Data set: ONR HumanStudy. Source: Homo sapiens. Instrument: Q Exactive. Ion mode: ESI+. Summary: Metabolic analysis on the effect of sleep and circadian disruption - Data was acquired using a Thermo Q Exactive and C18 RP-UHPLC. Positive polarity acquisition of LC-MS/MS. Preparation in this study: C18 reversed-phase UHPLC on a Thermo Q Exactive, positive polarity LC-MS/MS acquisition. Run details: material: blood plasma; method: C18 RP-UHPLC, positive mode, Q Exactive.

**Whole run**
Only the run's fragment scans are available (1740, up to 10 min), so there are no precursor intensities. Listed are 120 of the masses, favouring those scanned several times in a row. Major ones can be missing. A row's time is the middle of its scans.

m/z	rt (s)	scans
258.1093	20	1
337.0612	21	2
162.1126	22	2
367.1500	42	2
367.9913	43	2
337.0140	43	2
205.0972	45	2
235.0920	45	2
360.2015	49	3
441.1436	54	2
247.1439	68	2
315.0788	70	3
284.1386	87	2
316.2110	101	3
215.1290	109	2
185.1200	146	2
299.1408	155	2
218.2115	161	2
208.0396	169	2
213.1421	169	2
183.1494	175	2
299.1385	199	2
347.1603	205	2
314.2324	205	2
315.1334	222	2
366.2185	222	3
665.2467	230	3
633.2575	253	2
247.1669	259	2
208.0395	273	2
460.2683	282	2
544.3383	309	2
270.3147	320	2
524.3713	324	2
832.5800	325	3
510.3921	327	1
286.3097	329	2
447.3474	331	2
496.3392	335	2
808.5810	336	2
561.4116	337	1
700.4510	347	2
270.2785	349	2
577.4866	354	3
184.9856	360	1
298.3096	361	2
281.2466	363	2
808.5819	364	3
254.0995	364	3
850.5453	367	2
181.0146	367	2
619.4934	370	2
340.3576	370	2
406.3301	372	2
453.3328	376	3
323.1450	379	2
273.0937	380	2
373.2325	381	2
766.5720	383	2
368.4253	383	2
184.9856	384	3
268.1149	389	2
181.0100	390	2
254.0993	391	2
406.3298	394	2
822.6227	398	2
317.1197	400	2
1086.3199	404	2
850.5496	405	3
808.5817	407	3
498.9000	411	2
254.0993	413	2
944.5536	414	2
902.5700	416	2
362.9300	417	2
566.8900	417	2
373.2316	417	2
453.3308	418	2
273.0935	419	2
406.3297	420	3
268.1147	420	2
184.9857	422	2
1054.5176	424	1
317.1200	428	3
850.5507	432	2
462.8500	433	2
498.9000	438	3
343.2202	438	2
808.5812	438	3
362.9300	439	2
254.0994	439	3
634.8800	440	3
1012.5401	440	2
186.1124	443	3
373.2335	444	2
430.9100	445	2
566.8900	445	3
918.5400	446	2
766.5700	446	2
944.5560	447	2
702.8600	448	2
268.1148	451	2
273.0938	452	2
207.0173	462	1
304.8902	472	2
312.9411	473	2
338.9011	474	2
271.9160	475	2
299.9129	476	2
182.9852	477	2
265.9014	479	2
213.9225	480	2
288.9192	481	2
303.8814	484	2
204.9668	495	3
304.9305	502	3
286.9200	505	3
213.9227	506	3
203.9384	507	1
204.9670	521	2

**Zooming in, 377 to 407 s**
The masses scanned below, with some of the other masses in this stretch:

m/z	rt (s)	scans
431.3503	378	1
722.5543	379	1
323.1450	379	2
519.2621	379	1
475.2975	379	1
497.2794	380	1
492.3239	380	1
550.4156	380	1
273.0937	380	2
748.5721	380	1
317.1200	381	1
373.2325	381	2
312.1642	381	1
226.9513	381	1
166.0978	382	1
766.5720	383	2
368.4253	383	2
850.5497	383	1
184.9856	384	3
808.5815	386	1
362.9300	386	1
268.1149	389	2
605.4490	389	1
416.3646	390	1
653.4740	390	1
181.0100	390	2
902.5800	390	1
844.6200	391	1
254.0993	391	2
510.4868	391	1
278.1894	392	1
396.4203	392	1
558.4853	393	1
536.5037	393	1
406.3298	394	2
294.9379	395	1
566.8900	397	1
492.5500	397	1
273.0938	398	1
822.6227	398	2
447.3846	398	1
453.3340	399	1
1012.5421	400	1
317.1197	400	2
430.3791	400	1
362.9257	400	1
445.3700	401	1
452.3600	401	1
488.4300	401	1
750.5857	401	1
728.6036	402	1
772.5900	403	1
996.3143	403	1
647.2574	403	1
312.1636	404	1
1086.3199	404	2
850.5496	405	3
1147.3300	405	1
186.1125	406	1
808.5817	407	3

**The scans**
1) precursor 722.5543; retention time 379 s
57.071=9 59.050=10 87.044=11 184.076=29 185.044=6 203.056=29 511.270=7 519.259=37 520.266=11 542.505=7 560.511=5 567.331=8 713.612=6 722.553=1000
By mass alone: 87.044 C4H7O2+, 59.050 C3H7O+, 57.071 C4H9+.

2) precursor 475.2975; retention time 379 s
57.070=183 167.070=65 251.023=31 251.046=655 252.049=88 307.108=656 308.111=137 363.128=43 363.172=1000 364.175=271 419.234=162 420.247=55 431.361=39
Likely formula C28H43O4P ([M+H]+, ion C28H44O4P+). Confidence 0.90. Class: Organic phosphoric acids and derivatives.
Annotated peaks: m/z 57.070 C4H9+ | m/z 251.046 C12H12O4P+ | m/z 307.108 C16H20O4P+ | m/z 363.172 C20H28O4P+ | m/z 419.234 C24H36O4P+

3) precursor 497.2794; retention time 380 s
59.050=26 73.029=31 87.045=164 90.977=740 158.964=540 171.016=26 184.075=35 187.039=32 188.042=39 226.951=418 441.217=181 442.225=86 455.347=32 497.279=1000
Appears at about the same time as scan 2, and the two masses fit one molecule, C28H43O4P, as [M+H]+ there and [M+Na]+ here. So this ion is probably C28H43NaO4P+.

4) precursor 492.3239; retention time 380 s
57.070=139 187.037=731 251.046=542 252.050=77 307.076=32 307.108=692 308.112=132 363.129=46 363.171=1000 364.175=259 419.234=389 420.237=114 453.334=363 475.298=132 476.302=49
Elutes with scan 2, and together they fit one molecule, C28H43O4P, as [M+H]+ there and [M+NH4]+ here. So this ion is probably C28H47NO4P+.
Possible structures for C28H43O4P [M+NH4]+ (probability): 0.38 bis(2,4-ditert-butylphenyl) hydrogen phosphate, CC(C)(C)c1ccc(OP(=O)(O)Oc2ccc(C(C)(C)C)cc2C(C)(C)C)c(C(C)(C)C)c1 | 0.62 something else
Annotated peaks: m/z 57.070 C4H9+ | m/z 251.046 C12H12O4P+ | m/z 307.108 C16H20O4P+ | m/z 363.171 C20H28O4P+ | m/z 419.234 C24H36O4P+ | m/z 475.298 C28H44O4P+

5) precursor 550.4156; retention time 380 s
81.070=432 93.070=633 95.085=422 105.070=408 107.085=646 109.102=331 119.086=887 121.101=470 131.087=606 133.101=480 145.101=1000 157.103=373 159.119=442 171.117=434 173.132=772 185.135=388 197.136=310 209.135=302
By mass alone: 173.132 C13H17+, 171.117 C13H15+, 145.101 C11H13+, 133.101 C10H13+, 121.101 C9H13+, 119.086 C9H11+, 107.085 C8H11+, 105.070 C8H9+, 95.085 C7H11+, 93.070 C7H9+, 81.070 C6H9+.

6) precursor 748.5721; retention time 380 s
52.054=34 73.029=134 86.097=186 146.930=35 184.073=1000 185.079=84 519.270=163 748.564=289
By mass alone: 86.097 C5H12N+, 73.029 C3H5O2+.

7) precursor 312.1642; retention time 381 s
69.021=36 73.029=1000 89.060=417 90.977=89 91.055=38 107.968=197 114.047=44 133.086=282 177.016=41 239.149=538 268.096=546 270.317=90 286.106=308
Likely formula C12H22O8 ([M+NH4]+, ion C12H26NO8+). Confidence 0.81.
Possible structures for C12H22O8 [M+NH4]+ (probability): 0.16 O=COCCOCCOCCOCCOCCOC=O (in silico) | 0.05 O=C(O)CCOCCOCCOCCOCCC(=O)O | 0.79 something else
Annotated peaks: m/z 73.029 C3H5O2+ | m/z 89.060 C4H9O2+ | m/z 133.086 C6H13O3+ | m/z 239.149 C10H23O6+

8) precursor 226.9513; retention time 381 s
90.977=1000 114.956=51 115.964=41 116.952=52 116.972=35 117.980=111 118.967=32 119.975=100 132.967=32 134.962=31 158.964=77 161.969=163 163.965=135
Likely salt cluster ion. Confidence 0.80.

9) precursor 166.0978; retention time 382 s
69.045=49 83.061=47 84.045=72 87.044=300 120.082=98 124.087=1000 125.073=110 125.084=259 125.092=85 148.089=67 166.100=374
Likely formula C8H11N3O ([M+H]+, ion C8H12N3O+). This scan alone may not settle the call. Confidence 0.85.
Possible structures for C8H11N3O [M+H]+ (probability): 0.06 N-(2,5-dimethylpyrimidin-4-yl)acetamide, CC(=O)Nc1nc(C)ncc1C (in silico) | 0.04 N-(4,6-dimethylpyrimidin-2-yl)acetamide, CC(=O)Nc1nc(C)cc(C)n1 | 0.90 something else
Annotated peaks: m/z 69.045 C3H5N2+ | m/z 83.061 C4H7N2+ | m/z 84.045 C4H6NO+ | m/z 124.087 C6H10N3+

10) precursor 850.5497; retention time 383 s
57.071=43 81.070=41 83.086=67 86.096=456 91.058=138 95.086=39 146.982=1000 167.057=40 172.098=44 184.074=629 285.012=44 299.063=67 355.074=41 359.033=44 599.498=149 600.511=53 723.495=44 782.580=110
By mass alone: 86.096 C5H12N+, 83.086 C6H11+.

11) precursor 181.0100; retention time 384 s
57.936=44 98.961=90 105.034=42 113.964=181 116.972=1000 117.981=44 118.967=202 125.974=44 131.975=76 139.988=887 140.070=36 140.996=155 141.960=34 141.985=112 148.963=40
Likely inorganic or metal-containing ion. This scan alone may not settle the call. Confidence 0.58.

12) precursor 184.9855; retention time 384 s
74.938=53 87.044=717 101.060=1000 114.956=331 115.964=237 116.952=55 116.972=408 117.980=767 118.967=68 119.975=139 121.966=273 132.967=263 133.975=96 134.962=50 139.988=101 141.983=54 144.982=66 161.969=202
Likely inorganic or metal-containing ion. Confidence 0.80.

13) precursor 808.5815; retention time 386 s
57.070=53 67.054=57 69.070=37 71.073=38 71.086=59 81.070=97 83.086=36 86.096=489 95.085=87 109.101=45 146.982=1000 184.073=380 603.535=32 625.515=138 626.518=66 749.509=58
Ion formula probably C44H84NNaO8P+. Confidence 0.77. Class: Glycerophospholipids.
Annotated peaks: m/z 57.070 C4H9+ | m/z 67.054 C5H7+ | m/z 71.086 C5H11+ | m/z 81.070 C6H9+ | m/z 86.096 C5H12N+ | m/z 95.085 C7H11+ | m/z 109.101 C8H13+ | m/z 146.982 C2H5NaO4P+ | m/z 749.509 C41H75NaO8P+

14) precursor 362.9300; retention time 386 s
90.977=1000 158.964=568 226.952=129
Likely salt cluster ion. Confidence 0.97.

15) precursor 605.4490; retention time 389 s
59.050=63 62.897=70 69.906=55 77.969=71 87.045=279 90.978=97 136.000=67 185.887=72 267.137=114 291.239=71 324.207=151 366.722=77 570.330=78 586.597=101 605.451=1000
By mass alone: 87.045 C4H7O2+, 59.050 C3H7O+.

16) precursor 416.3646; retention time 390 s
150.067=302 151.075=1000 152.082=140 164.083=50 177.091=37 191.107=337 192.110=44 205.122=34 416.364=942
Tentative formulas, best first: C24H51NO2P+ 0.10.

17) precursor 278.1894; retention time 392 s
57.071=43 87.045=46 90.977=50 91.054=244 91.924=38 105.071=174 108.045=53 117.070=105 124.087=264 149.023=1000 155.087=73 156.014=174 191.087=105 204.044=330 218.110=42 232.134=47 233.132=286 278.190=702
The ion is C20H24N+. Much of the strong signal is not assigned to this ion.

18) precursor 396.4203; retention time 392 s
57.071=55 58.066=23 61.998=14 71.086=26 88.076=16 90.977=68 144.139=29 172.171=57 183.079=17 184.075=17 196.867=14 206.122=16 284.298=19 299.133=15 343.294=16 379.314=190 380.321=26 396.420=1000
By mass alone: 144.139 C8H18NO+, 88.076 C4H10NO+, 71.086 C5H11+, 58.066 C3H8N+, 57.071 C4H9+.

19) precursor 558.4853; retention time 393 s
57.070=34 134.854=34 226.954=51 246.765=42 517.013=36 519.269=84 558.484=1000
The ion is C34H65NNaO3+. This ion alone may not settle the call.

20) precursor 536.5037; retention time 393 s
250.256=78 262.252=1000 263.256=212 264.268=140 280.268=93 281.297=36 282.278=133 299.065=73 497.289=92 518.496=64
Tentatively the lipid Cer 34:2;O2 (C34H65NO3, [M+H]+). This ion alone may not settle the call. Confidence 0.55.
Annotated peaks: m/z 262.252 C18H32N+ | m/z 264.268 C18H34N+ | m/z 282.278 C18H36NO+

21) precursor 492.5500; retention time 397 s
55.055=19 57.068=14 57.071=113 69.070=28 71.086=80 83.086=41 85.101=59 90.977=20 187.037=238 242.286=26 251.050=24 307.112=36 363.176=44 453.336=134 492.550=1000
Ion formula probably C34H70N+. This ion alone may not settle the call.

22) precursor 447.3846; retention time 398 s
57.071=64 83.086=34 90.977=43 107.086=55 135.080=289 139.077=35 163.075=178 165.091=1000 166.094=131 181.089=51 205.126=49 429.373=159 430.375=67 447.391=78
The ion is C29H51O3+. Confidence 1.00. Class: Prenol lipids.
Annotated peaks: m/z 57.071 C4H9+ | m/z 107.086 C8H11+ | m/z 135.080 C9H11O+ | m/z 163.075 C10H11O2+ | m/z 165.091 C10H13O2+ | m/z 429.373 C29H49O2+

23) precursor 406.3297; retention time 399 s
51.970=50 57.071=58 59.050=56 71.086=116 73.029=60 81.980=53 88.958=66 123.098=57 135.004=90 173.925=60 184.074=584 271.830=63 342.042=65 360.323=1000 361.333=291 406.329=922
Mass differences fit CH2O2 to 360.323. By mass alone: 73.029 C3H5O2+, 71.086 C5H11+, 59.050 C3H7O+, 57.071 C4H9+.

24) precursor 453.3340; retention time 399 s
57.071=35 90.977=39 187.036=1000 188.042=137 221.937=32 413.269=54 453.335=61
Ion formula probably C30H45O3+. This scan alone may not settle the call. Much of the strong signal is not assigned to this ion.

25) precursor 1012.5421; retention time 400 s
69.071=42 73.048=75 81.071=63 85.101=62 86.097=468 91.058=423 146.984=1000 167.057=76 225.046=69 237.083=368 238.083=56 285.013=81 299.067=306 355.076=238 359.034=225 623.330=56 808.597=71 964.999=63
By mass alone: 85.101 C6H13+, 81.071 C6H9+.

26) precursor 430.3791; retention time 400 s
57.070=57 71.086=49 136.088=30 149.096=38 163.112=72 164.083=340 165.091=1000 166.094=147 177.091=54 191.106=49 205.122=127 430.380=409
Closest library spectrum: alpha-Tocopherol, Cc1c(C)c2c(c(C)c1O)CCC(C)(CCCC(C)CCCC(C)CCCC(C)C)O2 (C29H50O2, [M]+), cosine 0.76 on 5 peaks; too weak to name it. By mass alone: 57.070 C4H9+.

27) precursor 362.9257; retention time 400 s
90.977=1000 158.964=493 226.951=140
Likely salt cluster ion. Confidence 0.94.

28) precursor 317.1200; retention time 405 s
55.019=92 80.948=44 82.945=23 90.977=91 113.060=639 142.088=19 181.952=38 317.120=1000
Likely formula C12H22O8 ([M+Na]+, ion C12H22NaO8+). This ion alone may not settle the call. Confidence 0.73.
Annotated peaks: m/z 55.019 C3H3O+ | m/z 113.060 C6H9O2+ | m/z 317.120 precursor

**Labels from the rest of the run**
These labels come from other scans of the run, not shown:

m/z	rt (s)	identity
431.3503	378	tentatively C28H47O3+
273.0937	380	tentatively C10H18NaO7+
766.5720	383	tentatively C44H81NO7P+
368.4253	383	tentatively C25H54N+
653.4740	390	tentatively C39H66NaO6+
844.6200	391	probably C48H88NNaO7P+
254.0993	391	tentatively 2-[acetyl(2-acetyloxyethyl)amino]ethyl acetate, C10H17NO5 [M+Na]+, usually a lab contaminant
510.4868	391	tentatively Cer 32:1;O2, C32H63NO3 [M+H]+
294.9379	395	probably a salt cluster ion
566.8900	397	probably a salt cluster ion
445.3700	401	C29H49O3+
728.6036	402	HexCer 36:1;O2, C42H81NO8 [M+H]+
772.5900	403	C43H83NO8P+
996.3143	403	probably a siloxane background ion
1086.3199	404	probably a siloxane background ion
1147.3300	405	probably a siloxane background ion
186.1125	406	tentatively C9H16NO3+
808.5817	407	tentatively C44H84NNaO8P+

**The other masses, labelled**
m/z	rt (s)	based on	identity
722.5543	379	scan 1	no label
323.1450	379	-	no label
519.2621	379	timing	probably [M+2Na-H]+ of the molecule that gives 475.2975 (C28H43O4P)
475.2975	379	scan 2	probably C28H43O4P [M+H]+
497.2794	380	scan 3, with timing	probably [M+Na]+ of the molecule that gives 475.2975 (C28H43O4P)
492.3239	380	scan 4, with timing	probably [M+NH4]+ of the molecule that gives 475.2975 (C28H43O4P)
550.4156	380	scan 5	no label
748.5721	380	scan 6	no label
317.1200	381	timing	probably [M+Na]+ of the molecule that gives 312.1642 (C12H22O8)
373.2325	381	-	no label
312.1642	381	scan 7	probably C12H22O8 [M+NH4]+
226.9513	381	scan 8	probably a salt cluster ion
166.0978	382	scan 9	probably C8H11N3O [M+H]+
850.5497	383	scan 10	no label
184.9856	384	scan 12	probably an inorganic or metal-containing ion
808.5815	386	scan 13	tentatively C44H84NNaO8P+
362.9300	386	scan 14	probably a salt cluster ion
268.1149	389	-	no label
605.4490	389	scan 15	no label
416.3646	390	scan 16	no label
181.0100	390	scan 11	probably an inorganic or metal-containing ion
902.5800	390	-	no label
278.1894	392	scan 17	probably C20H24N+ (the spectrum may be mixed)
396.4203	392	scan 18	no label
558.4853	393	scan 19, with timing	probably [M+Na]+ of the molecule that gives 536.5037 (tentatively Cer 34:2;O2)
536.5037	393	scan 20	tentatively Cer 34:2;O2, C34H65NO3 [M+H]+
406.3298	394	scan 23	no label
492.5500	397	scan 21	tentatively C34H70N+
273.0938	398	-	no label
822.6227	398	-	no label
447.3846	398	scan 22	C29H51O3+
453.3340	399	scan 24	tentatively C30H45O3+ (the spectrum may be mixed)
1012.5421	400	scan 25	no label
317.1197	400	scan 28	probably C12H22O8 [M+Na]+
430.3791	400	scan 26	no label
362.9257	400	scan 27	probably a salt cluster ion
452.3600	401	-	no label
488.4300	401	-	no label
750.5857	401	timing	probably [M+Na]+ of the molecule that gives 728.6036 (HexCer 36:1;O2)
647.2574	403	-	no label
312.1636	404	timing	probably [M+NH4]+ of the molecule that gives 317.1197 (C12H22O8)
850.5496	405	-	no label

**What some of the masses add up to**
- At 379 s, 4 masses probably come from one molecule, C28H43O4P: 475.2975 [M+H]+, 497.2794 [M+Na]+, 492.3239 [M+NH4]+ and 519.2621 [M+2Na-H]+.
- At 381 s, 2 masses probably come from one molecule, C12H22O8: 312.1642 [M+NH4]+ and 317.1200 [M+Na]+.
- At 393 s, 2 masses probably come from one molecule, tentatively Cer 34:2;O2 (C34H65NO3): 536.5037 [M+H]+ and 558.4853 [M+Na]+.
- At 400 s, 2 masses probably come from one molecule, C12H22O8: 317.1197 [M+Na]+ and 312.1636 [M+NH4]+.
- At 402 s, 2 masses probably come from one molecule, HexCer 36:1;O2 (C42H81NO8): 728.6036 [M+H]+ and 750.5857 [M+Na]+.